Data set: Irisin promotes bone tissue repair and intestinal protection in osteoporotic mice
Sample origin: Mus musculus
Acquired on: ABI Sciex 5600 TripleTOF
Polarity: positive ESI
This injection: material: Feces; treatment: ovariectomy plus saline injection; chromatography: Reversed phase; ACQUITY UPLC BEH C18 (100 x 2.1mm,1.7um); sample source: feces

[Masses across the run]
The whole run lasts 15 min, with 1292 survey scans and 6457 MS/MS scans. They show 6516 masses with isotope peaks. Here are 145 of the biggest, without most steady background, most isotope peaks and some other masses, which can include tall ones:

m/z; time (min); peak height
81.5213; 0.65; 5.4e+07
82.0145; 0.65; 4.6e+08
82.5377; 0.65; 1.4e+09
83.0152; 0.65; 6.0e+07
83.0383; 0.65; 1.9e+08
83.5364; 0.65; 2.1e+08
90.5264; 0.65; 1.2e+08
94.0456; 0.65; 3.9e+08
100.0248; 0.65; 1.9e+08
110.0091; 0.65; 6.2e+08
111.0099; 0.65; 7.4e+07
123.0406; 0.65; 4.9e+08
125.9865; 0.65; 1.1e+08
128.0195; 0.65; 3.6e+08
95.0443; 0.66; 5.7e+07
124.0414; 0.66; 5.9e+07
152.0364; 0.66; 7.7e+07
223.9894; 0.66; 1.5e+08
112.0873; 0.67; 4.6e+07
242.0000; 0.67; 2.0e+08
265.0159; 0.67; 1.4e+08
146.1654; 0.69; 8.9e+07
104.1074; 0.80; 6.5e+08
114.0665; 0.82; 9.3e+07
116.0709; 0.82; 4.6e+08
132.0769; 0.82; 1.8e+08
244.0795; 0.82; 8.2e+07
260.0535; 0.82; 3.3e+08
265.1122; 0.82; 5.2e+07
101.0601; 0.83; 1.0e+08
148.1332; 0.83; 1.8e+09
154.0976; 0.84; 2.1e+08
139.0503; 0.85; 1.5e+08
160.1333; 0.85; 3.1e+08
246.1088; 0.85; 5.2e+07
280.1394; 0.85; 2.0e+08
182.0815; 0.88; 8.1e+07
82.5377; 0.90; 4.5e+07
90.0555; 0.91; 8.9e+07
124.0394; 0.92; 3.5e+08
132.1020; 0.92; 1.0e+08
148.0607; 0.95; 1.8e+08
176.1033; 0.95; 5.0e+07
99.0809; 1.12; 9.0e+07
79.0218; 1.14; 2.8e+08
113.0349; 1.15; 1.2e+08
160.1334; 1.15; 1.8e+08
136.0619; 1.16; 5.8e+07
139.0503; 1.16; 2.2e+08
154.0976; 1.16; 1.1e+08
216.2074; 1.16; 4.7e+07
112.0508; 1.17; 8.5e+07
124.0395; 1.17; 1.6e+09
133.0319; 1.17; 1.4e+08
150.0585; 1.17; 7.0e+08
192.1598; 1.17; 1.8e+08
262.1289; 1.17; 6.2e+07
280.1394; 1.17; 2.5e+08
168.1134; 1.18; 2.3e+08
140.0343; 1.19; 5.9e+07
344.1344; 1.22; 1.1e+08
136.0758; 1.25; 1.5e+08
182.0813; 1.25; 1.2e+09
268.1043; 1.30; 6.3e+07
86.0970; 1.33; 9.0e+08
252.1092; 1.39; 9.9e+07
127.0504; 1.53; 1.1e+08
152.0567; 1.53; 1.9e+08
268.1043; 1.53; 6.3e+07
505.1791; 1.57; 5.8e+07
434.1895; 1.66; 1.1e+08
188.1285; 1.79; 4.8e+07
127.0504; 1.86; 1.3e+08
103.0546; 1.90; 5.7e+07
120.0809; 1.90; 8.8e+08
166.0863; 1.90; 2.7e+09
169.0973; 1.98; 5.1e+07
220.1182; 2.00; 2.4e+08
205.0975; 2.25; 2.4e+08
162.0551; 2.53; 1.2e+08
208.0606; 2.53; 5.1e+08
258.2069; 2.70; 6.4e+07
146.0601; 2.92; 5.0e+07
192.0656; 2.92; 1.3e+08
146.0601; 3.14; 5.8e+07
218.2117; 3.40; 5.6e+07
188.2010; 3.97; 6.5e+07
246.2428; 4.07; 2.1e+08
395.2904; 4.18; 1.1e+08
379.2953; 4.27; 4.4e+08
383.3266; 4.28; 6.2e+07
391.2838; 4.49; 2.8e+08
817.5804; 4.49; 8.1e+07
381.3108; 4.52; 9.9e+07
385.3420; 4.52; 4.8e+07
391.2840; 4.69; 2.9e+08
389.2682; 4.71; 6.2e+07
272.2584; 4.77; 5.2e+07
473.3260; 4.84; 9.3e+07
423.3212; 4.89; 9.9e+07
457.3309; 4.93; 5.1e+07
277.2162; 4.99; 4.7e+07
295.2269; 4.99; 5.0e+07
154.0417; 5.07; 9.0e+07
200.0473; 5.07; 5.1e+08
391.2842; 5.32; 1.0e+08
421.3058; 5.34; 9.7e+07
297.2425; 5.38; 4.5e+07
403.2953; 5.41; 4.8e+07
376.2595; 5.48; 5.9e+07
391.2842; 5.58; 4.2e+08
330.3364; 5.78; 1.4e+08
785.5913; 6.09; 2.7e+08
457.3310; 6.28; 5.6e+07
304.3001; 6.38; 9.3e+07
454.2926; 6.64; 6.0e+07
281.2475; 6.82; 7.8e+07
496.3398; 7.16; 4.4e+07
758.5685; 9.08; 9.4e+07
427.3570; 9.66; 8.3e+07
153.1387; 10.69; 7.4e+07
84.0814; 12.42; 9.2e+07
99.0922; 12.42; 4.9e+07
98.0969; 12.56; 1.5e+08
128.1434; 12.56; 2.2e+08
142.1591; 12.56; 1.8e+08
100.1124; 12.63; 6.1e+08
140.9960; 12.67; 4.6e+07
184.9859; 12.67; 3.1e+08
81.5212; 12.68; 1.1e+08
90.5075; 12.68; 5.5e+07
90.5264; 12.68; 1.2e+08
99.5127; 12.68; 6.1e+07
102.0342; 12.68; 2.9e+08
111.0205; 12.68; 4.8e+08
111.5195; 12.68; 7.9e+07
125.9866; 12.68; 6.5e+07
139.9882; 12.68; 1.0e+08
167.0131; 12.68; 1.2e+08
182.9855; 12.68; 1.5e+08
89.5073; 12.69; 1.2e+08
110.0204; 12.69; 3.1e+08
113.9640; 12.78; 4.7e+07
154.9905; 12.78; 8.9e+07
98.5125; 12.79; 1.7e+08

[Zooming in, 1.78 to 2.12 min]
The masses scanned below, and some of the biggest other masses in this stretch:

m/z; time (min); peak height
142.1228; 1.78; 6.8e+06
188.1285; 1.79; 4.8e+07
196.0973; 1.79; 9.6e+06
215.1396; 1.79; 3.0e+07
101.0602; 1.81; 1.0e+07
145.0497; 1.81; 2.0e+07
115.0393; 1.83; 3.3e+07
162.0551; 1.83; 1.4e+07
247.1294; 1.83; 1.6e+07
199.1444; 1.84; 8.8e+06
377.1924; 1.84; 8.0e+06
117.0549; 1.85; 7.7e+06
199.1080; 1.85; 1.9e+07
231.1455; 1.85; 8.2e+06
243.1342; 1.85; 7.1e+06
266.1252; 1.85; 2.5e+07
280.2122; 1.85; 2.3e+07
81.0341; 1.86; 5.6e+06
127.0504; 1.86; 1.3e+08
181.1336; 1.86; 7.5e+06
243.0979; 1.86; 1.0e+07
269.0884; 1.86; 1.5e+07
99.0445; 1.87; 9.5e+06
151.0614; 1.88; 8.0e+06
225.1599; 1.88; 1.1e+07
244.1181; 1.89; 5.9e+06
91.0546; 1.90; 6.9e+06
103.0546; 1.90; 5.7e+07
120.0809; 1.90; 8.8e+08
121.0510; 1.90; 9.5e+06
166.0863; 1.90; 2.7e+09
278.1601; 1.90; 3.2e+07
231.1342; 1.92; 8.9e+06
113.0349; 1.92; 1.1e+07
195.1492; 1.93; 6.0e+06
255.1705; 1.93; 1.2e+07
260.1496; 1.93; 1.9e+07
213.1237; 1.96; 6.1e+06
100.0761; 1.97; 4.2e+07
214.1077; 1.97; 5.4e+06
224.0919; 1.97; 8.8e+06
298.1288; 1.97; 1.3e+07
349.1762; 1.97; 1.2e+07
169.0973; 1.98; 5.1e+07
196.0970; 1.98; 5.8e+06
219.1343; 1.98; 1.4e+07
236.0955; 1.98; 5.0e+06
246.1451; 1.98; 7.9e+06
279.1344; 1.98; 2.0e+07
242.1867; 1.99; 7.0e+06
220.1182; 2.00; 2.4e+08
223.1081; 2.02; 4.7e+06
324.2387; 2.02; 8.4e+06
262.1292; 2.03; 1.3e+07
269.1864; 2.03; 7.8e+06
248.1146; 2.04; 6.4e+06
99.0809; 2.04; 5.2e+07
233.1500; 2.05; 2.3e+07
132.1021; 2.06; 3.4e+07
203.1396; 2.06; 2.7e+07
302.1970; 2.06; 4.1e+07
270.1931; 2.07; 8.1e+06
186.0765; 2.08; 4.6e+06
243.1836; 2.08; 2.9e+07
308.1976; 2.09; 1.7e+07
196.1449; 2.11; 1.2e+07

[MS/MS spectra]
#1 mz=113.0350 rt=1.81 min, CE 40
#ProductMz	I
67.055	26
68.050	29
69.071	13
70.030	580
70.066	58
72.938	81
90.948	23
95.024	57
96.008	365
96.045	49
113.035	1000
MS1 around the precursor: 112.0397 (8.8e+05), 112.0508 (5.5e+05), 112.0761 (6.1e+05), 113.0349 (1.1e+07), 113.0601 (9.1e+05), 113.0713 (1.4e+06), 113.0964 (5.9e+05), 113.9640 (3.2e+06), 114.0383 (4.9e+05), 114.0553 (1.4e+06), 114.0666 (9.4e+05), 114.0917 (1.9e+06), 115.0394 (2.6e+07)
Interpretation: Putatively Uracil (C4H4N2O2, [M+H]+): O=c1cc[nH]c(=O)[nH]1. Compound class: Organoheterocyclic compounds / Diazines.
Peaks:
  113.035 = C4H5N2O2+ precursor
  96.008 = C4H2NO2+ (loss of NH3)
  95.024 = C4H3N2O+ (loss of H2O)
  70.030 = C3H4NO+ (loss of HNCO)

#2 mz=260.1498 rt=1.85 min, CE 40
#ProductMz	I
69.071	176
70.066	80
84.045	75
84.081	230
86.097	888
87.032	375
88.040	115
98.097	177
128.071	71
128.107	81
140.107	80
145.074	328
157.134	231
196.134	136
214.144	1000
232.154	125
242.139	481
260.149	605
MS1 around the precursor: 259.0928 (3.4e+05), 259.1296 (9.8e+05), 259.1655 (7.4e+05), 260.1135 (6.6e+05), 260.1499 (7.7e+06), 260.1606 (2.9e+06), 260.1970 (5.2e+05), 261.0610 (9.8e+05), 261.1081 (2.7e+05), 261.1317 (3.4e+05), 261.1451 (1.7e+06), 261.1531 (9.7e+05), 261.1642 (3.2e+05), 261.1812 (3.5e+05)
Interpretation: Composition C12H22NO5+; not identified further. Class: Carboxylic acids and derivatives.
Peaks:
  260.149 = C12H22NO5+ precursor
  242.139 = C12H20NO4+ (loss of H2O)
  232.154 = C11H22NO4+ (loss of CO)
  214.144 = C11H20NO3+ (loss of CH2O2)
  196.134 = C11H18NO2+ (loss of CH2O2 + H2O)
  140.107 = C8H14NO+ (loss of C4H8O4)
  128.107 = C7H14NO+ (loss of C5H8O4)
  128.071 = C6H10NO2+ (loss of C6H12O3)
  98.097 = C6H12N+ (loss of C6H10O5)
  88.040 = C3H6NO2+ (loss of C9H16O3)
  86.097 = C5H12N+ (loss of C7H10O5)
  84.081 = C5H10N+ (loss of C7H12O5)
  84.045 = C4H6NO+ (loss of C8H16O4)
  70.066 = C4H8N+ (loss of C8H14O5)
  69.071 = C5H9+ (loss of C7H13NO5)

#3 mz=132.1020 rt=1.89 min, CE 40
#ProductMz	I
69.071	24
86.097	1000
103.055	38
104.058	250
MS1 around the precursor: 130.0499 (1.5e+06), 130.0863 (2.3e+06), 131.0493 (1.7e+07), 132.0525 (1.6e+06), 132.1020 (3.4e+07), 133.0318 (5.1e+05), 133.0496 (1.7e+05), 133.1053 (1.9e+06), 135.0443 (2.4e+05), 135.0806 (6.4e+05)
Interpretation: Likely formula C6H13NO2 ([M+H]+, ion C6H14NO2+). Class: Carboxylic acids and derivatives.
Peaks:
  86.097 = C5H12N+ (loss of CH2O2)
Chance of each structure for C6H13NO2 [M+H]+:
  0.22 Leucine, CC(C)CC(N)C(=O)O
  0.09 Isoleucine, CCC(C)C(N)C(=O)O
  0.69 other

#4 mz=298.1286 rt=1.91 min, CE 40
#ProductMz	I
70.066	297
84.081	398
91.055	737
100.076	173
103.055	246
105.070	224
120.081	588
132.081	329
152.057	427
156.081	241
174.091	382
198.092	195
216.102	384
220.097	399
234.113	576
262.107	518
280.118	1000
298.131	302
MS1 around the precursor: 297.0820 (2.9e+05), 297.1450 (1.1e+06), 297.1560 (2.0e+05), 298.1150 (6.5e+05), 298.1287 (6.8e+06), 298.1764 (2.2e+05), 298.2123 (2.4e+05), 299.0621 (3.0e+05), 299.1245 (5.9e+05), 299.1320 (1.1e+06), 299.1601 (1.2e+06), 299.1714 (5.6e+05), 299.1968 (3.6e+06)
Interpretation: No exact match. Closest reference: a known compound, O=CC(NC(Cc1ccccc1)C(=O)O)C(O)C(O)C(O)CO ([M+H]+ 328.1391), shifted by -30.0106 (-CH2O). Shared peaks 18, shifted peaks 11. Formula C14H19NO6, [M+H]+. The link is tentative.
Peaks:
  298.131 = C14H20NO6+ precursor
  280.118 = C14H18NO5+ (loss of H2O)
  262.107 = C14H16NO4+ (loss of 2 H2O)
  234.113 = C13H16NO3+ (loss of CH2O2 + H2O)
  220.097 = C12H14NO3+ (loss of C2H6O3)
  216.102 = C13H14NO2+
  198.092 = C13H12NO+
  174.091 = C11H12NO+ (loss of C3H8O5)
  156.081 = C11H10N+
  132.081 = C9H10N+ (loss of C5H10O6)
  120.081 = C8H10N+ (loss of C6H10O6)
  105.070 = C8H9+ (loss of C6H11NO6)
  103.055 = C8H7+ (loss of C6H13NO6)
  91.055 = C7H7+

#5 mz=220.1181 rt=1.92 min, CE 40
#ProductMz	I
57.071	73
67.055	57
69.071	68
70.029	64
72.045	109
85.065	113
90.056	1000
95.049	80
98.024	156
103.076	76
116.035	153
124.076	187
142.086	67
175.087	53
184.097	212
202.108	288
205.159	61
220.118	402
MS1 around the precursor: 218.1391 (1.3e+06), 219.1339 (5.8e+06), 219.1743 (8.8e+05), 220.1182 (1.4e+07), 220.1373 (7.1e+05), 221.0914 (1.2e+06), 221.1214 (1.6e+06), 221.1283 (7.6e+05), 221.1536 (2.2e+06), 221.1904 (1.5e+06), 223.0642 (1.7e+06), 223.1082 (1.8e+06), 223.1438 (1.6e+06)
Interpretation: Level 2: pantothenic acid | C9H17NO5 | [M+H]+ | CC(C)(CO)C(O)C(=O)NCCC(=O)O. Compound class: Organooxygen compounds.
Peaks:
  220.118 = C9H18NO5+ precursor
  202.108 = C9H16NO4+ (loss of H2O)
  184.097 = C9H14NO3+ (loss of 2 H2O)
  142.086 = C7H12NO2+ (loss of C2H6O3)
  124.076 = C7H10NO+
  116.035 = C4H6NO3+ (loss of C5H12O2)
  103.076 = C5H11O2+ (loss of C4H7NO3)
  98.024 = C4H4NO2+
  95.049 = C6H7O+
  90.056 = C3H8NO2+ (loss of C6H10O3)
  85.065 = C5H9O+ (loss of C4H9NO4)
  72.045 = C3H6NO+ (loss of C6H12O4)
  70.029 = C3H4NO+ (loss of C6H14O4)
  69.071 = C5H9+ (loss of C4H9NO5)
  67.055 = C5H7+ (loss of C4H11NO5)
  57.071 = C4H9+ (loss of C5H9NO5)

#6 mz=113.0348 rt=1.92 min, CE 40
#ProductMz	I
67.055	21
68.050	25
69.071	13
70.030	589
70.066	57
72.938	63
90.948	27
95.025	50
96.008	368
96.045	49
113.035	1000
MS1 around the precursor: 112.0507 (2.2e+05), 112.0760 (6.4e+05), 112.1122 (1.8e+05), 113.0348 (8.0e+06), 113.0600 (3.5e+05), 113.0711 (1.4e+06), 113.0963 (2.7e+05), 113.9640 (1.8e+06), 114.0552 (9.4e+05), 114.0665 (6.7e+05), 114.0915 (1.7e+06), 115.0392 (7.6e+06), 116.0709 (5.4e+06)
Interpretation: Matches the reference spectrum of Uracil. Formula C4H4N2O2, ion [M+H]+, structure O=c1cc[nH]c(=O)[nH]1. Class: Organoheterocyclic compounds / Diazines.
Peaks:
  113.035 = C4H5N2O2+ precursor
  96.008 = C4H2NO2+ (loss of NH3)
  95.025 = C4H3N2O+ (loss of H2O)
  70.030 = C3H4NO+ (loss of HNCO)

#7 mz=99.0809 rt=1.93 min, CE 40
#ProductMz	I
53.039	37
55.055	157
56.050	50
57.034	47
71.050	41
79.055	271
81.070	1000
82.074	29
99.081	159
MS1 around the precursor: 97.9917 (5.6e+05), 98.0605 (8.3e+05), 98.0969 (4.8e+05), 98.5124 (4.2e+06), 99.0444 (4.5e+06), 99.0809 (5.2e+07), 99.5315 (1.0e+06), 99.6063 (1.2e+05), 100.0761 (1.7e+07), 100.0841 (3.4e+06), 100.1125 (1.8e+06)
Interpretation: Composition C6H11O+; not identified further.
Peaks:
  99.081 = C6H11O+ precursor
  81.070 = C6H9+ (loss of H2O)
  71.050 = C4H7O+ (loss of C2H4)
  57.034 = C3H5O+ (loss of C3H6)
  55.055 = C4H7+ (loss of C2H4O)

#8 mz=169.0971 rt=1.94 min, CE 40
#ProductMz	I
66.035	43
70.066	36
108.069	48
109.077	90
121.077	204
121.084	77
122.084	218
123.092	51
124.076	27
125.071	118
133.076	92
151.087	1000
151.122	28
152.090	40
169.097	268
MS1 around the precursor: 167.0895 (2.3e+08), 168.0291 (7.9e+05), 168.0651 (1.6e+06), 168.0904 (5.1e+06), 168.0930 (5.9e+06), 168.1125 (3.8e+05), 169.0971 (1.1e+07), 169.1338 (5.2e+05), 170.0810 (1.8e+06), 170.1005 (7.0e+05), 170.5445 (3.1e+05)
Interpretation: Likely formula C8H12N2O2 ([M+H]+, ion C8H13N2O2+). Class: Diazines.
Peaks:
  169.097 = C8H13N2O2+ precursor
  151.087 = C8H11N2O+ (loss of H2O)
  133.076 = C8H9N2+ (loss of 2 H2O)
  125.071 = C6H9N2O+ (loss of C2H4O)
  123.092 = C7H11N2+ (loss of CH2O2)
  122.084 = C7H10N2+•
  121.077 = C7H9N2+ (loss of CH4O2)
  109.077 = C6H9N2+ (loss of C2H4O2)
  66.035 = C4H4N+ (loss of C4H9NO2)
Chance of each structure for C8H12N2O2 [M+H]+:
  0.05 2-[5-(2-hydroxyethyl)pyrazin-2-yl]ethanol, OCCc1cnc(CCO)cn1
  0.04 Cc1cncc(CC(O)CO)n1 (in silico)
  0.04 Cc1cnc(CC(O)CO)cn1 (in silico)
  0.87 other

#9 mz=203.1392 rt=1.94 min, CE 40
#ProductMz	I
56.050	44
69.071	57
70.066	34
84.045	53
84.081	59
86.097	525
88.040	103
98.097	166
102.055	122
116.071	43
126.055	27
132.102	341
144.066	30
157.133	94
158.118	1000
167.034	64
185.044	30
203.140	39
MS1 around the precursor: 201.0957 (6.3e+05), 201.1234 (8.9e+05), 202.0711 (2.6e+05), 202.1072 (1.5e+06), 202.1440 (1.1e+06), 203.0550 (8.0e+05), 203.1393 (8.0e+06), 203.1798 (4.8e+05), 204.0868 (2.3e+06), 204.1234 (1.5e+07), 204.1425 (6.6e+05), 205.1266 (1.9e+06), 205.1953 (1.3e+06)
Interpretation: Likely formula C9H18N2O3 ([M+H]+, ion C9H19N2O3+). Class: Carboxylic acids and derivatives.
Peaks:
  203.140 = C9H19N2O3+ precursor
  158.118 = C8H16NO2+ (loss of CH3NO)
  157.133 = C8H17N2O+ (loss of CH2O2)
  132.102 = C6H14NO2+ (loss of C3H5NO)
  116.071 = C5H10NO2+ (loss of C4H9NO)
  102.055 = C4H8NO2+ (loss of C5H11NO)
  98.097 = C6H12N+ (loss of C3H7NO3)
  88.040 = C3H6NO2+ (loss of C6H13NO)
  86.097 = C5H12N+ (loss of C4H7NO3)
  84.081 = C5H10N+ (loss of C4H9NO3)
  84.045 = C4H6NO+ (loss of C5H13NO2)
  69.071 = C5H9+ (loss of C4H10N2O3)
  56.050 = C3H6N+ (loss of C6H13NO3)
Chance of each structure for C9H18N2O3 [M+H]+:
  0.07 Ala-Leu, CC(C)CC(NC(=O)C(C)N)C(=O)O
  0.05 2-(3-aminopropanoylamino)-3-methylpentanoic acid, CCC(C)C(NC(=O)CCN)C(=O)O
  0.04 Ala-Ile, CCC(C)C(NC(=O)C(C)N)C(=O)O
  0.84 other

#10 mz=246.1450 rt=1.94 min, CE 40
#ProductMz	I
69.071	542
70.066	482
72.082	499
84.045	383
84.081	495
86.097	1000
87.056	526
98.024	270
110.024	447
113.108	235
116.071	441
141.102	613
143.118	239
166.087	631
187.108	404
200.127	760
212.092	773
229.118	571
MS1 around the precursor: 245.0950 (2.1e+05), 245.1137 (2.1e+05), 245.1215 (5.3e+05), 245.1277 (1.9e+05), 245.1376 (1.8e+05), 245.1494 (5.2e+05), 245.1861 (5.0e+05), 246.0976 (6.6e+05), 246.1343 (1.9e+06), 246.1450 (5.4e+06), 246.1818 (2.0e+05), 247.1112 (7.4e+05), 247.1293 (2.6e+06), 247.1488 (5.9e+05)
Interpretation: Likely formula C10H19N3O4 ([M+H]+, ion C10H20N3O4+). Class: Carboxylic acids and derivatives.
Peaks:
  187.108 = C8H15N2O3+ (loss of C2H5NO)
  166.087 = C9H12NO2+
  143.118 = C7H15N2O+ (loss of C3H5NO3)
  141.102 = C7H13N2O+ (loss of C3H7NO3)
  116.071 = C5H10NO2+ (loss of C5H10N2O2)
  113.108 = C6H13N2+ (loss of C4H7NO4)
  110.024 = C5H4NO2+
  98.024 = C4H4NO2+ (loss of C6H16N2O2)
  87.056 = C3H7N2O+ (loss of C7H13NO3)
  86.097 = C5H12N+ (loss of C5H8N2O4)
  84.081 = C5H10N+ (loss of C5H10N2O4)
  84.045 = C4H6NO+ (loss of C6H14N2O3)
  72.082 = C4H10N+ (loss of C6H10N2O4)
  70.066 = C4H8N+ (loss of C6H12N2O4)
  69.071 = C5H9+ (loss of C5H11N3O4)

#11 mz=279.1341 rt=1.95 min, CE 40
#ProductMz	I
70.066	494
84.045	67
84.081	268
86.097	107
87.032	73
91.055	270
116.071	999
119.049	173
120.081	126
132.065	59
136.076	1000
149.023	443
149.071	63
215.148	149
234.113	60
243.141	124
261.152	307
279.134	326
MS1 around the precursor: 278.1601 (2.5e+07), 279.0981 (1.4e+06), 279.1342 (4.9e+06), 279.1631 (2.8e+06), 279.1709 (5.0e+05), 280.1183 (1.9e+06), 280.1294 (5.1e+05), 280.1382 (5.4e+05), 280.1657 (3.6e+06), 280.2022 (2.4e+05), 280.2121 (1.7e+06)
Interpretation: [M+H]+ of C14H18N2O4. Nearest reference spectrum tyrosyl-proline, c1(O)ccc(CC(N)C(=O)N2CCCC2C(=O)O)cc1; the fit is partial, so an isomer is as likely. (Carboxylic acids and derivatives).
Peaks:
  279.134 = C14H19N2O4+ precursor
  234.113 = C13H16NO3+ (loss of CH3NO)
  149.023 = C8H5O3+ (loss of C6H14N2O)
  136.076 = C8H10NO+ (loss of C6H9NO3)
  120.081 = C8H10N+ (loss of C6H9NO4)
  119.049 = C8H7O+ (loss of C6H12N2O3)
  116.071 = C5H10NO2+ (loss of C9H9NO2)
  91.055 = C7H7+ (loss of C7H12N2O4)
  86.097 = C5H12N+ (loss of C9H7NO4)
  84.081 = C5H10N+ (loss of C9H9NO4)
  84.045 = C4H6NO+ (loss of C10H13NO3)
  70.066 = C4H8N+

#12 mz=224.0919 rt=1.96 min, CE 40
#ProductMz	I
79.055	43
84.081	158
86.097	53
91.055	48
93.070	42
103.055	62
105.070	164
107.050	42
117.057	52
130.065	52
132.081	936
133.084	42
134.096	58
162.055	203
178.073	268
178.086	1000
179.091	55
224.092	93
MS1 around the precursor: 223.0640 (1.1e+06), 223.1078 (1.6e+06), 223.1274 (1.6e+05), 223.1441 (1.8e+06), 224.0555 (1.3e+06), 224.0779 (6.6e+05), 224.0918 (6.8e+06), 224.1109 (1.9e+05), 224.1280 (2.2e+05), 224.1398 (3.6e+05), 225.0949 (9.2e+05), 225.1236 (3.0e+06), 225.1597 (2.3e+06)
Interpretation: Composition C11H14NO4+; not identified further. Class: Carboxylic acids and derivatives.
Peaks:
  224.092 = C11H14NO4+ precursor
  178.086 = C10H12NO2+ (loss of CH2O2)
  162.055 = C9H8NO2+ (loss of C2H6O2)
  134.096 = C9H12N+ (loss of C2H2O4)
  132.081 = C9H10N+ (loss of C2H4O4)
  130.065 = C9H8N+ (loss of C2H6O4)
  107.050 = C7H7O+ (loss of C4H7NO3)
  105.070 = C8H9+ (loss of C3H5NO4)
  103.055 = C8H7+ (loss of C3H7NO4)
  93.070 = C7H9+ (loss of C4H5NO4)
  91.055 = C7H7+ (loss of C4H7NO4)
  84.081 = C5H10N+ (loss of C6H4O4)
  79.055 = C6H7+ (loss of C5H7NO4)

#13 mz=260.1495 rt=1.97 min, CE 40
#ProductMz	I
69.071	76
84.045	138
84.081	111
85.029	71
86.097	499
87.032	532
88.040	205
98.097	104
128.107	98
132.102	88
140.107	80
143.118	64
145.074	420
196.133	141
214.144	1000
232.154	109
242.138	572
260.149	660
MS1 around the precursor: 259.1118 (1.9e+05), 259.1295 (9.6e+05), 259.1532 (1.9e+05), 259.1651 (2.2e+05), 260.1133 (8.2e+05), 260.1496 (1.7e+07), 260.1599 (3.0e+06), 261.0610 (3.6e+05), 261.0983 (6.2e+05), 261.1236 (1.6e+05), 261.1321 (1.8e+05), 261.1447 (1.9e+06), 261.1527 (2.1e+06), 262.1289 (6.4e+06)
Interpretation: Composition C12H22NO5+; not identified further. Class: Carboxylic acids and derivatives.
Peaks:
  260.149 = C12H22NO5+ precursor
  232.154 = C11H22NO4+ (loss of CO)
  214.144 = C11H20NO3+ (loss of CH2O2)
  196.133 = C11H18NO2+ (loss of CH2O2 + H2O)
  140.107 = C8H14NO+ (loss of C4H8O4)
  132.102 = C6H14NO2+ (loss of C6H8O3)
  128.107 = C7H14NO+ (loss of C5H8O4)
  98.097 = C6H12N+ (loss of C6H10O5)
  88.040 = C3H6NO2+ (loss of C9H16O3)
  86.097 = C5H12N+ (loss of C7H10O5)
  85.029 = C4H5O2+ (loss of C8H17NO3)
  84.081 = C5H10N+ (loss of C7H12O5)
  84.045 = C4H6NO+ (loss of C8H16O4)
  69.071 = C5H9+ (loss of C7H13NO5)

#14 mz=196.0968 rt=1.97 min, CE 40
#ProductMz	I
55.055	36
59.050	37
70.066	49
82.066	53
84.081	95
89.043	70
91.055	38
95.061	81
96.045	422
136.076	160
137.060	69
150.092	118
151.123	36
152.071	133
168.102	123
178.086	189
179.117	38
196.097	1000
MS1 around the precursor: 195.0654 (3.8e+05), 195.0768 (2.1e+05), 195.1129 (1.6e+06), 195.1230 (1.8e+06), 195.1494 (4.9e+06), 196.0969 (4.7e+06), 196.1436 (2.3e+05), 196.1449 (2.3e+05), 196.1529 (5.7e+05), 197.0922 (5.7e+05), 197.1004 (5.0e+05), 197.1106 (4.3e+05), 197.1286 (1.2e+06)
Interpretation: Composition C10H14NO3+; not identified further.
Peaks:
  196.097 = C10H14NO3+ precursor
  178.086 = C10H12NO2+ (loss of H2O)
  168.102 = C9H14NO2+ (loss of CO)
  152.071 = C8H10NO2+ (loss of C2H4O)
  150.092 = C9H12NO+ (loss of CH2O2)
  137.060 = C8H9O2+ (loss of C2H5NO)
  136.076 = C8H10NO+ (loss of C2H4O2)
  96.045 = C5H6NO+ (loss of C5H8O2)
  91.055 = C7H7+ (loss of C3H7NO3)
  84.081 = C5H10N+ (loss of C5H4O3)
  82.066 = C5H8N+ (loss of C5H6O3)
  70.066 = C4H8N+ (loss of C6H6O3)
  59.050 = C3H7O+ (loss of C7H7NO2)
  55.055 = C4H7+ (loss of C6H7NO3)

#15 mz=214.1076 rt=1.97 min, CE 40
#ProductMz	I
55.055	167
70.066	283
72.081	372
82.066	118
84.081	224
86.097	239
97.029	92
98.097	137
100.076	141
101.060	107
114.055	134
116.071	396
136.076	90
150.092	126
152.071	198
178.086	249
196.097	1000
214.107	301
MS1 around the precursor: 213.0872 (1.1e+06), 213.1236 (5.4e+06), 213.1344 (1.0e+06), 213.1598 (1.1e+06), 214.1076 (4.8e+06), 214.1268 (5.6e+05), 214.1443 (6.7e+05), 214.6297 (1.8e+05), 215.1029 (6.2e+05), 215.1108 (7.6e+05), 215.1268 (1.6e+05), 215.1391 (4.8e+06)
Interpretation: Likely formula C10H15NO4 ([M+H]+, ion C10H16NO4+).
Peaks:
  214.107 = C10H16NO4+ precursor
  196.097 = C10H14NO3+ (loss of H2O)
  178.086 = C10H12NO2+ (loss of 2 H2O)
  152.071 = C8H10NO2+ (loss of C2H6O2)
  150.092 = C9H12NO+ (loss of CH2O2 + H2O)
  136.076 = C8H10NO+ (loss of C2H6O3)
  116.071 = C5H10NO2+ (loss of C5H6O2)
  114.055 = C5H8NO2+ (loss of C5H8O2)
  101.060 = C5H9O2+ (loss of C5H7NO2)
  100.076 = C5H10NO+ (loss of C5H6O3)
  98.097 = C6H12N+ (loss of C4H4O4)
  97.029 = C5H5O2+ (loss of C5H11NO2)
  86.097 = C5H12N+ (loss of C5H4O4)
  84.081 = C5H10N+ (loss of C5H6O4)
  82.066 = C5H8N+ (loss of C5H8O4)
  72.081 = C4H10N+ (loss of C6H6O4)
  70.066 = C4H8N+ (loss of C6H8O4)
  55.055 = C4H7+ (loss of C6H9NO4)
Chance of each structure for C10H15NO4 [M+H]+:
  0.10 CC(=O)C=CC(=O)NC(C(=O)O)C(C)C (in silico)
  0.90 other

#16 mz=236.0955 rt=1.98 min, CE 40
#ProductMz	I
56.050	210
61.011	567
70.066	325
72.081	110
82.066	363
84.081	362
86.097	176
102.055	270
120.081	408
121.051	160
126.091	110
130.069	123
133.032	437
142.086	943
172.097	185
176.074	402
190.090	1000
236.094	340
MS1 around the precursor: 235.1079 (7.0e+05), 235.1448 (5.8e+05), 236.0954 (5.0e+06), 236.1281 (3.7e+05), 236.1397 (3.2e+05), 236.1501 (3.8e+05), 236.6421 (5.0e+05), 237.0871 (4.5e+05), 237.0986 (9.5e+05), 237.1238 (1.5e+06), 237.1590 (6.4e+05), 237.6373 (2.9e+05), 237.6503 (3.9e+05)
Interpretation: Likely formula C9H17NO4S ([M+H]+, ion C9H18NO4S+). Class: Carboxylic acids and derivatives.
Peaks:
  236.094 = C9H18NO4S+ precursor
  190.090 = C8H16NO2S+ (loss of CH2O2)
  176.074 = C7H14NO2S+ (loss of C2H4O2)
  172.097 = C8H14NO3+ (loss of CH4OS)
  142.086 = C7H12NO2+ (loss of C2H6O2S)
  133.032 = C5H9O2S+ (loss of C4H9NO2)
  130.069 = C6H12NS+ (loss of C3H6O4)
  126.091 = C7H12NO+ (loss of C2H6O3S)
  120.081 = C8H10N+
  102.055 = C4H8NO2+ (loss of C5H10O2S)
  86.097 = C5H12N+ (loss of C4H6O4S)
  84.081 = C5H10N+ (loss of C4H8O4S)
  82.066 = C5H8N+ (loss of C4H10O4S)
  72.081 = C4H10N+ (loss of C5H8O4S)
  70.066 = C4H8N+ (loss of C5H10O4S)
  61.011 = C2H5S+ (loss of C7H13NO4)
  56.050 = C3H6N+ (loss of C6H12O4S)

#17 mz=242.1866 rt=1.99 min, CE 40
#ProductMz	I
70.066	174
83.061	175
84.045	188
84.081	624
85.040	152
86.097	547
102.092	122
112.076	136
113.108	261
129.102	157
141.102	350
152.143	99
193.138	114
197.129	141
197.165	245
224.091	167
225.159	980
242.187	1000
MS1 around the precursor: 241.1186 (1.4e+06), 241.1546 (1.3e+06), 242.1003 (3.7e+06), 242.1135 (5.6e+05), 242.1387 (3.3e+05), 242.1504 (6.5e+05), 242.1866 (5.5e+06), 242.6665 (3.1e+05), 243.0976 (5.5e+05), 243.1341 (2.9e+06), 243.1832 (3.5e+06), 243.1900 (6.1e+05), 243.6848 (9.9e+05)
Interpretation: Likely formula C12H23N3O2 ([M+H]+, ion C12H24N3O2+). The spectrum may be mixed.
Peaks:
  242.187 = C12H24N3O2+ precursor
  197.165 = C11H21N2O+ (loss of CH3NO)
  197.129 = C10H17N2O2+ (loss of C2H7N)
  152.143 = C10H18N+ (loss of C2H6N2O2)
  141.102 = C7H13N2O+ (loss of C5H11NO)
  129.102 = C6H13N2O+ (loss of C6H11NO)
  113.108 = C6H13N2+ (loss of C6H11NO2)
  112.076 = C6H10NO+ (loss of C6H14N2O)
  102.092 = C5H12NO+ (loss of C7H12N2O)
  86.097 = C5H12N+ (loss of C7H12N2O2)
  85.040 = C3H5N2O+ (loss of C9H19NO)
  84.081 = C5H10N+ (loss of C7H14N2O2)
  84.045 = C4H6NO+ (loss of C8H18N2O)
  83.061 = C4H7N2+ (loss of C8H17NO2)
  70.066 = C4H8N+ (loss of C8H16N2O2)
Chance of each structure for C12H23N3O2 [M+H]+:
  0.40 3-(4-aminobutyl)-6-(2-methylpropyl)piperazine-2,5-dione, CC(C)CC1NC(=O)C(CCCCN)NC1=O
  0.10 3-(4-aminobutyl)-6-[(2S)-butan-2-yl]piperazine-2,5-dione, CCC(C)C1NC(=O)C(CCCCN)NC1=O (in silico)
  0.50 other

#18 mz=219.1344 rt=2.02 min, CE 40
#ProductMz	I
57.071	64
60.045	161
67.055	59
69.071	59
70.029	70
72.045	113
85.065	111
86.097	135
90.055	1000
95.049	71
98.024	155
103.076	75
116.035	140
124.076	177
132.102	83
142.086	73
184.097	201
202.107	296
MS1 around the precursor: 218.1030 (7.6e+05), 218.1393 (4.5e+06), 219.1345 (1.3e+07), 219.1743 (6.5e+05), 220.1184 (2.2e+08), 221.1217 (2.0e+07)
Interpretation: Likely formula C9H18N2O4 ([M+H]+, ion C9H19N2O4+). Class: Carboxylic acids and derivatives.
Peaks:
  202.107 = C9H16NO4+ (loss of NH3)
  184.097 = C9H14NO3+ (loss of H2O + NH3)
  142.086 = C7H12NO2+ (loss of C2H7NO2)
  132.102 = C6H14NO2+ (loss of C3H5NO2)
  124.076 = C7H10NO+
  116.035 = C4H6NO3+ (loss of C5H13NO)
  103.076 = C5H11O2+ (loss of C4H8N2O2)
  98.024 = C4H4NO2+
  95.049 = C6H7O+
  90.055 = C3H8NO2+ (loss of C6H11NO2)
  86.097 = C5H12N+ (loss of C4H7NO4)
  85.065 = C5H9O+ (loss of C4H10N2O3)
  72.045 = C3H6NO+ (loss of C6H13NO3)
  70.029 = C3H4NO+ (loss of C6H15NO3)
  69.071 = C5H9+ (loss of C4H10N2O4)
  67.055 = C5H7+ (loss of C4H12N2O4)
  60.045 = C2H6NO+ (loss of C7H13NO3)
  57.071 = C4H9+ (loss of C5H10N2O4)
Chance of each structure for C9H18N2O4 [M+H]+:
  0.47 Pantothenamide, CC(C)(CO)C(O)C(=O)NCCC(N)=O
  0.04 CC(C)(CN)C(O)C(=O)NCCC(=O)O
  0.49 other

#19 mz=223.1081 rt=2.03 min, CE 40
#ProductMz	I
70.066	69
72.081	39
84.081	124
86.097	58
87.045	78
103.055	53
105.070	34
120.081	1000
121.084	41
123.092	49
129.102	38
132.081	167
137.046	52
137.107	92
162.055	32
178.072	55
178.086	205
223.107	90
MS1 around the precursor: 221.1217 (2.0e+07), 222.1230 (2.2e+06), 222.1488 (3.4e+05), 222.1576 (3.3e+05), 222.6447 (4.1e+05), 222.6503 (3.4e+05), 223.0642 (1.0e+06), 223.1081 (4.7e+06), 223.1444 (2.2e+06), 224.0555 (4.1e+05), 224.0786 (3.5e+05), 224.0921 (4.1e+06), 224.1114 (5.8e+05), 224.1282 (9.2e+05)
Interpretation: Likely formula C11H14N2O3 ([M+H]+, ion C11H15N2O3+). Class: Carboxylic acids and derivatives.
Peaks:
  223.107 = C11H15N2O3+ precursor
  178.086 = C10H12NO2+ (loss of CH3NO)
  137.107 = C8H13N2+ (loss of C3H2O3)
  132.081 = C9H10N+ (loss of C2H5NO3)
  123.092 = C7H11N2+ (loss of C4H4O3)
  120.081 = C8H10N+ (loss of C3H5NO3)
  103.055 = C8H7+ (loss of C3H8N2O3)
  87.045 = C4H7O2+ (loss of C7H8N2O)
  86.097 = C5H12N+ (loss of C6H3NO3)
  84.081 = C5H10N+ (loss of C6H5NO3)
  70.066 = C4H8N+ (loss of C7H7NO3)
Chance of each structure for C11H14N2O3 [M+H]+:
  0.20 Glycyl-phenylalanine, NCC(=O)NC(Cc1ccccc1)C(=O)O
  0.80 other

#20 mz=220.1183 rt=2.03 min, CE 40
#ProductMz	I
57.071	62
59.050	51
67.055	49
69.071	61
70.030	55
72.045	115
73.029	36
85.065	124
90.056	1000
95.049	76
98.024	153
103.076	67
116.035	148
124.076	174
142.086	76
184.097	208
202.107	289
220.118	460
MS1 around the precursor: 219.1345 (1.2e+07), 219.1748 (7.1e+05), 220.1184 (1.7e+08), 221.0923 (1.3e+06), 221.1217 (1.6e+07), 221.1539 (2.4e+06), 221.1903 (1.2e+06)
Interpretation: [M+H]+ of pantothenic acid (C9H17NO5); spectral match. C(C)(C)(CO)C(O)C(=O)NCCC(=O)O. Compound class: Organic oxygen compounds / Organooxygen compounds.
Peaks:
  220.118 = C9H18NO5+ precursor
  202.107 = C9H16NO4+ (loss of H2O)
  184.097 = C9H14NO3+ (loss of 2 H2O)
  142.086 = C7H12NO2+ (loss of C2H6O3)
  124.076 = C7H10NO+
  116.035 = C4H6NO3+ (loss of C5H12O2)
  103.076 = C5H11O2+ (loss of C4H7NO3)
  98.024 = C4H4NO2+
  95.049 = C6H7O+
  90.056 = C3H8NO2+ (loss of C6H10O3)
  85.065 = C5H9O+ (loss of C4H9NO4)
  73.029 = C3H5O2+ (loss of C6H13NO3)
  72.045 = C3H6NO+ (loss of C6H12O4)
  70.030 = C3H4NO+ (loss of C6H14O4)
  69.071 = C5H9+ (loss of C4H9NO5)
  67.055 = C5H7+ (loss of C4H11NO5)
  59.050 = C3H7O+ (loss of C6H11NO4)
  57.071 = C4H9+ (loss of C5H9NO5)

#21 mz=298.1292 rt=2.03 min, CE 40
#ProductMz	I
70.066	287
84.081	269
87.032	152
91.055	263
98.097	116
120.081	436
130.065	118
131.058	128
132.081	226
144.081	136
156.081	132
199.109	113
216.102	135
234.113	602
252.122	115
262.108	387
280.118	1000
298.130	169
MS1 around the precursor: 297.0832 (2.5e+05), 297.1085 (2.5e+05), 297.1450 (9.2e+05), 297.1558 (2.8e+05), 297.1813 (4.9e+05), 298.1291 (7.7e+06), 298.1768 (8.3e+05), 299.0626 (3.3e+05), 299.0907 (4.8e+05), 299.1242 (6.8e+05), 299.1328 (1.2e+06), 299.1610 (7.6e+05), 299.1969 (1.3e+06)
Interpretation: Likely formula C14H19NO6 ([M+H]+, ion C14H20NO6+). Class: Carboxylic acids and derivatives.
Peaks:
  298.130 = C14H20NO6+ precursor
  280.118 = C14H18NO5+ (loss of H2O)
  262.108 = C14H16NO4+ (loss of 2 H2O)
  234.113 = C13H16NO3+ (loss of CH2O2 + H2O)
  216.102 = C13H14NO2+
  156.081 = C11H10N+
  144.081 = C10H10N+ (loss of C4H10O6)
  132.081 = C9H10N+ (loss of C5H10O6)
  130.065 = C9H8N+ (loss of C5H12O6)
  120.081 = C8H10N+ (loss of C6H10O6)
  98.097 = C6H12N+
  91.055 = C7H7+
  84.081 = C5H10N+
  70.066 = C4H8N+
Chance of each structure for C14H19NO6 [M+H]+:
  0.24 O=C(O)C(Cc1ccccc1)NCC1(O)OCC(O)C1O
  0.19 O=C(O)C(Cc1ccccc1)NCC(=O)C(O)C(O)CO
  0.57 other

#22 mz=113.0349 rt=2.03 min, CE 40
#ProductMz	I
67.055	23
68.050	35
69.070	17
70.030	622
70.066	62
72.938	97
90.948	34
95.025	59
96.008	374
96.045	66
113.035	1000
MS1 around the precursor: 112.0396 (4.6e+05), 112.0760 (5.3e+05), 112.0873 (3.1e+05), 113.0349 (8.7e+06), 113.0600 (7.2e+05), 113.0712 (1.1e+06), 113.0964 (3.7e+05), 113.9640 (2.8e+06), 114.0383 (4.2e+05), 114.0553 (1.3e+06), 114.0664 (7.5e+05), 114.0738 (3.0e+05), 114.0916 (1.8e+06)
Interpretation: C4H4N2O2, seen as [M+H]+. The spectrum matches Uracil, O=c1cc[nH]c(=O)[nH]1 (MSI level 2). Compound class: Organoheterocyclic compounds > Diazines.
Peaks:
  113.035 = C4H5N2O2+ precursor
  96.008 = C4H2NO2+ (loss of NH3)
  95.025 = C4H3N2O+ (loss of H2O)
  70.030 = C3H4NO+ (loss of HNCO)

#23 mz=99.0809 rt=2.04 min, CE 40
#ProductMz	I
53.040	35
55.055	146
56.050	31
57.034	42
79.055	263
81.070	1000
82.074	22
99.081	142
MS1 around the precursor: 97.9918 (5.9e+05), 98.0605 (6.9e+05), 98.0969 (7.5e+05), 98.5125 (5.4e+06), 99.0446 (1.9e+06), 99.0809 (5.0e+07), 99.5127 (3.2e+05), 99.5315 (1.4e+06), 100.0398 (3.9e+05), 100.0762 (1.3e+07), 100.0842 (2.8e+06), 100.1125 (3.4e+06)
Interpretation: Composition C6H11O+; not identified further. May be an in-source fragment.
Peaks:
  99.081 = C6H11O+ precursor
  81.070 = C6H9+ (loss of H2O)
  57.034 = C3H5O+ (loss of C3H6)
  55.055 = C4H7+ (loss of C2H4O)

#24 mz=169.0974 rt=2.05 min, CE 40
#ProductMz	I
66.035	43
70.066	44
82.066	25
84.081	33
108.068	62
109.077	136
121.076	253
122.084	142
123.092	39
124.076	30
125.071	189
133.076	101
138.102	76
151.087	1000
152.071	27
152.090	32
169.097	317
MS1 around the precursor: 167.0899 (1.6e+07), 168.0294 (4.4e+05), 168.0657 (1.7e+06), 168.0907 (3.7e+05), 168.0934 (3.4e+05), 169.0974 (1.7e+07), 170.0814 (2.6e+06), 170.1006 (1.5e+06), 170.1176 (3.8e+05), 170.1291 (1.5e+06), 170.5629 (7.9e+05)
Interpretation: Composition C8H13N2O2+; not identified further. Class: Diazines.
Peaks:
  169.097 = C8H13N2O2+ precursor
  151.087 = C8H11N2O+ (loss of H2O)
  133.076 = C8H9N2+ (loss of 2 H2O)
  125.071 = C6H9N2O+ (loss of C2H4O)
  122.084 = C7H10N2+•
  121.076 = C7H9N2+ (loss of CH4O2)
  109.077 = C6H9N2+ (loss of C2H4O2)
  70.066 = C4H8N+ (loss of C4H5NO2)
  66.035 = C4H4N+ (loss of C4H9NO2)

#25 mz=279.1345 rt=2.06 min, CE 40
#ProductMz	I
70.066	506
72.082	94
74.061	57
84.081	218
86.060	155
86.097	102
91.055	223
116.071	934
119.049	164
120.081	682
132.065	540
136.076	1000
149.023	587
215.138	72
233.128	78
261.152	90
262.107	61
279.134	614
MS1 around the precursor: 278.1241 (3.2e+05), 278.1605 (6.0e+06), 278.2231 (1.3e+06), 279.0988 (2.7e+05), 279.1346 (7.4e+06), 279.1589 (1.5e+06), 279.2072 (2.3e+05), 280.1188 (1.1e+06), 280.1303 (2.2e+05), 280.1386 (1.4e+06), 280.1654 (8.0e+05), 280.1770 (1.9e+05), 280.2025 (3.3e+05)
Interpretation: [M+H]+ of C14H18N2O4. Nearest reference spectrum tyrosyl-proline, NC(Cc1ccc(O)cc1)C(=O)N1CCCC1C(=O)O; the fit is partial, so an isomer is as likely. Belongs to Organic acids and derivatives > Carboxylic acids and derivatives.
Peaks:
  279.134 = C14H19N2O4+ precursor
  262.107 = C14H16NO4+ (loss of NH3)
  136.076 = C8H10NO+ (loss of C6H9NO3)
  132.065 = C5H10NO3+ (loss of C9H9NO)
  120.081 = C8H10N+ (loss of C6H9NO4)
  119.049 = C8H7O+ (loss of C6H12N2O3)
  116.071 = C5H10NO2+ (loss of C9H9NO2)
  91.055 = C7H7+ (loss of C7H12N2O4)
  86.097 = C5H12N+ (loss of C9H7NO4)
  84.081 = C5H10N+ (loss of C9H9NO4)
  72.082 = C4H10N+
  70.066 = C4H8N+

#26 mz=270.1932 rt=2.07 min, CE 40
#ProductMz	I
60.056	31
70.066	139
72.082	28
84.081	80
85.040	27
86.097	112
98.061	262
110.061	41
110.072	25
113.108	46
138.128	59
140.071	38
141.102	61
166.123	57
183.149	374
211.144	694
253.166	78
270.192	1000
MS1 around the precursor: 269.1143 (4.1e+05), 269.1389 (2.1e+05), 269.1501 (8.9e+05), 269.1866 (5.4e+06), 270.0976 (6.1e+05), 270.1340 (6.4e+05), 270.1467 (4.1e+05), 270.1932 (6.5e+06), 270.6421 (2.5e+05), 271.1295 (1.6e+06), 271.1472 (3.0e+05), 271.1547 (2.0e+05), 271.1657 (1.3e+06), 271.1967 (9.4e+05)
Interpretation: Formula candidates: C12H24N5O2+, score 0.78. If right, neutral C12H23N5O2, [M+H]+. Under C12H24N5O2+: fragment formulas: 253.166 C12H21N4O2+, 211.144 C11H19N2O2+, 183.149 C10H19N2O+, 166.123 C10H16NO+, 141.102 C7H13N2O+, 140.071 C7H10NO2+, 138.128 C9H16N+, 113.108 C6H13N2+, 110.061 C6H8NO+, 98.061 C5H8NO+, 86.097 C5H12N+, 84.081 C5H10N+, 72.082 C4H10N+, 70.066 C4H8N+. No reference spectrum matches.

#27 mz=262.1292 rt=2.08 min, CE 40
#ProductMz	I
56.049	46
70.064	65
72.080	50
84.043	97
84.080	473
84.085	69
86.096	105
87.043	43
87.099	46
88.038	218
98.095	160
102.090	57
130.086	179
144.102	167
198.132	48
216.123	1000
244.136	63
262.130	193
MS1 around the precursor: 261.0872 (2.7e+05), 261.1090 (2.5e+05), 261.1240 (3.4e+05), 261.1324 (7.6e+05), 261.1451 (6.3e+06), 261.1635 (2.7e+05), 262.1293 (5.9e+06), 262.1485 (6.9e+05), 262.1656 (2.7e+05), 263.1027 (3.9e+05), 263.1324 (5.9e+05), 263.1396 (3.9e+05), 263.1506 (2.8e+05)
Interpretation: Likely formula C11H19NO6 ([M+H]+, ion C11H20NO6+). Class: Carboxylic acids and derivatives. This scan alone may not settle the call.
Peaks:
  262.130 = C11H20NO6+ precursor
  216.123 = C10H18NO4+ (loss of CH2O2)
  144.102 = C7H14NO2+ (loss of C4H6O4)
  130.086 = C6H12NO2+ (loss of C5H8O4)
  56.049 = C3H6N+

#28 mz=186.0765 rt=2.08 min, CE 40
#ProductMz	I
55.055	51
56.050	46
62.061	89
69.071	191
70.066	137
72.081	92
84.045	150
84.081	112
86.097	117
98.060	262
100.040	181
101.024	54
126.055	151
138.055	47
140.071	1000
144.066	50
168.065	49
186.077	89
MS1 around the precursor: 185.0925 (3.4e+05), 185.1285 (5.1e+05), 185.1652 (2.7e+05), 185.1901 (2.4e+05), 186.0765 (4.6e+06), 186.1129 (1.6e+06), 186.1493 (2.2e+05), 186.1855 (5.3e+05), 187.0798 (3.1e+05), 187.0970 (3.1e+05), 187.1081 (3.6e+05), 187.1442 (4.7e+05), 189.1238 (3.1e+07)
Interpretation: Composition C8H12NO4+; not identified further.
Peaks:
  186.077 = C8H12NO4+ precursor
  168.065 = C8H10NO3+ (loss of H2O)
  144.066 = C6H10NO3+ (loss of C2H2O)
  140.071 = C7H10NO2+ (loss of CH2O2)
  138.055 = C7H8NO2+ (loss of CH4O2)
  126.055 = C6H8NO2+ (loss of C2H4O2)
  101.024 = C4H5O3+ (loss of C4H7NO)
  100.040 = C4H6NO2+ (loss of C4H6O2)
  98.060 = C5H8NO+ (loss of C3H4O3)
  86.097 = C5H12N+ (loss of C3O4)
  84.081 = C5H10N+ (loss of C3H2O4)
  84.045 = C4H6NO+ (loss of C4H6O3)
  72.081 = C4H10N+ (loss of C4H2O4)
  70.066 = C4H8N+ (loss of C4H4O4)
  69.071 = C5H9+ (loss of C3H3NO4)
  62.061 = C2H8NO+ (loss of C6H4O3)
  56.050 = C3H6N+ (loss of C5H6O4)
  55.055 = C4H7+ (loss of C4H5NO4)

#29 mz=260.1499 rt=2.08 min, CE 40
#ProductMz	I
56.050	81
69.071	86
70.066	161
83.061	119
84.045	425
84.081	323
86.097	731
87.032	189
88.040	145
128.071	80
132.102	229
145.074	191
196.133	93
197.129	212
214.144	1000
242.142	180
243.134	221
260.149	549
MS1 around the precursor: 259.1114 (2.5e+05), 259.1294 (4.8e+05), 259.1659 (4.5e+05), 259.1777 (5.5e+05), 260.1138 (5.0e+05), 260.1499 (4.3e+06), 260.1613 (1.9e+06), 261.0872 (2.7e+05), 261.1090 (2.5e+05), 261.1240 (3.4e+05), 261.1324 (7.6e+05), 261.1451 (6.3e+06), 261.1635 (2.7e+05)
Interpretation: Composition C12H22NO5+; not identified further. Class: Carboxylic acids and derivatives.
Peaks:
  260.149 = C12H22NO5+ precursor
  214.144 = C11H20NO3+ (loss of CH2O2)
  132.102 = C6H14NO2+ (loss of C6H8O3)
  128.071 = C6H10NO2+ (loss of C6H12O3)
  88.040 = C3H6NO2+ (loss of C9H16O3)
  86.097 = C5H12N+ (loss of C7H10O5)
  84.081 = C5H10N+ (loss of C7H12O5)
  84.045 = C4H6NO+ (loss of C8H16O4)
  70.066 = C4H8N+ (loss of C8H14O5)
  69.071 = C5H9+ (loss of C7H13NO5)
  56.050 = C3H6N+

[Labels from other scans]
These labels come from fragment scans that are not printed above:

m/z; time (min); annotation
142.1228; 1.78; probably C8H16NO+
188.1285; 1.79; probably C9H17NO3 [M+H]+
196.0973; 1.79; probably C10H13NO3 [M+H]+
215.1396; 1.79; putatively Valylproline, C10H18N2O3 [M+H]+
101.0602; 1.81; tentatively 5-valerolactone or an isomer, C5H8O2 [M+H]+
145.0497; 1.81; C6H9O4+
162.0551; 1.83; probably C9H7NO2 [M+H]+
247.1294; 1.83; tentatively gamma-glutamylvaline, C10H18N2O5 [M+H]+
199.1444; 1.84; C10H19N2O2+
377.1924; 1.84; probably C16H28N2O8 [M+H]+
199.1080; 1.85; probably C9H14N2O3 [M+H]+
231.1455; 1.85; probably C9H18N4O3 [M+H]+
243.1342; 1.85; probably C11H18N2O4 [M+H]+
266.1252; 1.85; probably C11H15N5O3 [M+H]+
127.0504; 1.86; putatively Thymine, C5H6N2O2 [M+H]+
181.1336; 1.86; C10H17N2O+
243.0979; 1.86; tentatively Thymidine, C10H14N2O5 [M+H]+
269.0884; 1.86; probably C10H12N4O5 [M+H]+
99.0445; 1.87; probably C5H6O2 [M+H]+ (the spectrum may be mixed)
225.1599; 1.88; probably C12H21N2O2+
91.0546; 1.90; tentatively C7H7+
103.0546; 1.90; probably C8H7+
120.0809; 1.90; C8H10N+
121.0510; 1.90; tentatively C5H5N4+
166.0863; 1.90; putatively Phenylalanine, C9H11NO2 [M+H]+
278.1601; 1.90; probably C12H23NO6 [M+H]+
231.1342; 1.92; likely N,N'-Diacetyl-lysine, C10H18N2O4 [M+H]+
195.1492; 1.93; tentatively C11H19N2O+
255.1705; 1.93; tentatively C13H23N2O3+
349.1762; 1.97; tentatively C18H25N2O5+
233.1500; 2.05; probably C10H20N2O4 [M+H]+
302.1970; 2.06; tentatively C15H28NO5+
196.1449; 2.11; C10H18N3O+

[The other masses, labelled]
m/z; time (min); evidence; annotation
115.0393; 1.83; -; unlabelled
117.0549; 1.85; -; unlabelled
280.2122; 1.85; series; probably an ethoxylated polymer, one of a series with steps of C2H4O
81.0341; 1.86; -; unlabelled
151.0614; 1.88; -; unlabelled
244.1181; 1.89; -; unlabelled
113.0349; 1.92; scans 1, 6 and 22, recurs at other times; putatively Uracil, C4H4N2O2 [M+H]+ (perhaps background, or a peak's tail)
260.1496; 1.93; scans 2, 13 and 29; C12H22NO5+
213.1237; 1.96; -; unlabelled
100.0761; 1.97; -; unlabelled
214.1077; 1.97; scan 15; probably C10H15NO4 [M+H]+
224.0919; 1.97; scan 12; C11H14NO4+
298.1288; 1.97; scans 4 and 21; probably C14H19NO6 [M+H]+
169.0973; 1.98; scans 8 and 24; probably C8H12N2O2 [M+H]+
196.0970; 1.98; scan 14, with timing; probably [M+H-H2O]+ of the molecule that gives 214.1077 (C10H15NO4)
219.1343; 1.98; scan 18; probably C9H18N2O4 [M+H]+
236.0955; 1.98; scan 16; probably C9H17NO4S [M+H]+
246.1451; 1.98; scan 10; probably C10H19N3O4 [M+H]+
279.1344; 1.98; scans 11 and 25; tentatively tyrosyl-proline or an isomer, C14H18N2O4 [M+H]+
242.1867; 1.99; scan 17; probably C12H23N3O2 [M+H]+ (the spectrum may be mixed)
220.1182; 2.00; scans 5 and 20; putatively pantothenic acid, C9H17NO5 [M+H]+
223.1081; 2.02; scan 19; probably C11H14N2O3 [M+H]+
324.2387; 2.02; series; probably an ethoxylated polymer, one of a series with steps of C2H4O
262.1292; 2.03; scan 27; probably C11H19NO6 [M+H]+
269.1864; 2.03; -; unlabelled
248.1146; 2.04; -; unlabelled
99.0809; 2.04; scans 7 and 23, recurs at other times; C6H11O+ (perhaps background, or a peak's tail)
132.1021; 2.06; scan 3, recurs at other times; probably C6H13NO2 [M+H]+ (perhaps background, or a peak's tail)
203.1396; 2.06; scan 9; probably C9H18N2O3 [M+H]+
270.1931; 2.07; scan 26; unlabelled
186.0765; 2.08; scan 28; C8H12NO4+
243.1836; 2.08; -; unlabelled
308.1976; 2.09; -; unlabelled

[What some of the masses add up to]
- At 1.97 min, 2 masses probably come from one molecule, C10H15NO4: 214.1077 [M+H]+ and 196.0970 [M+H-H2O]+.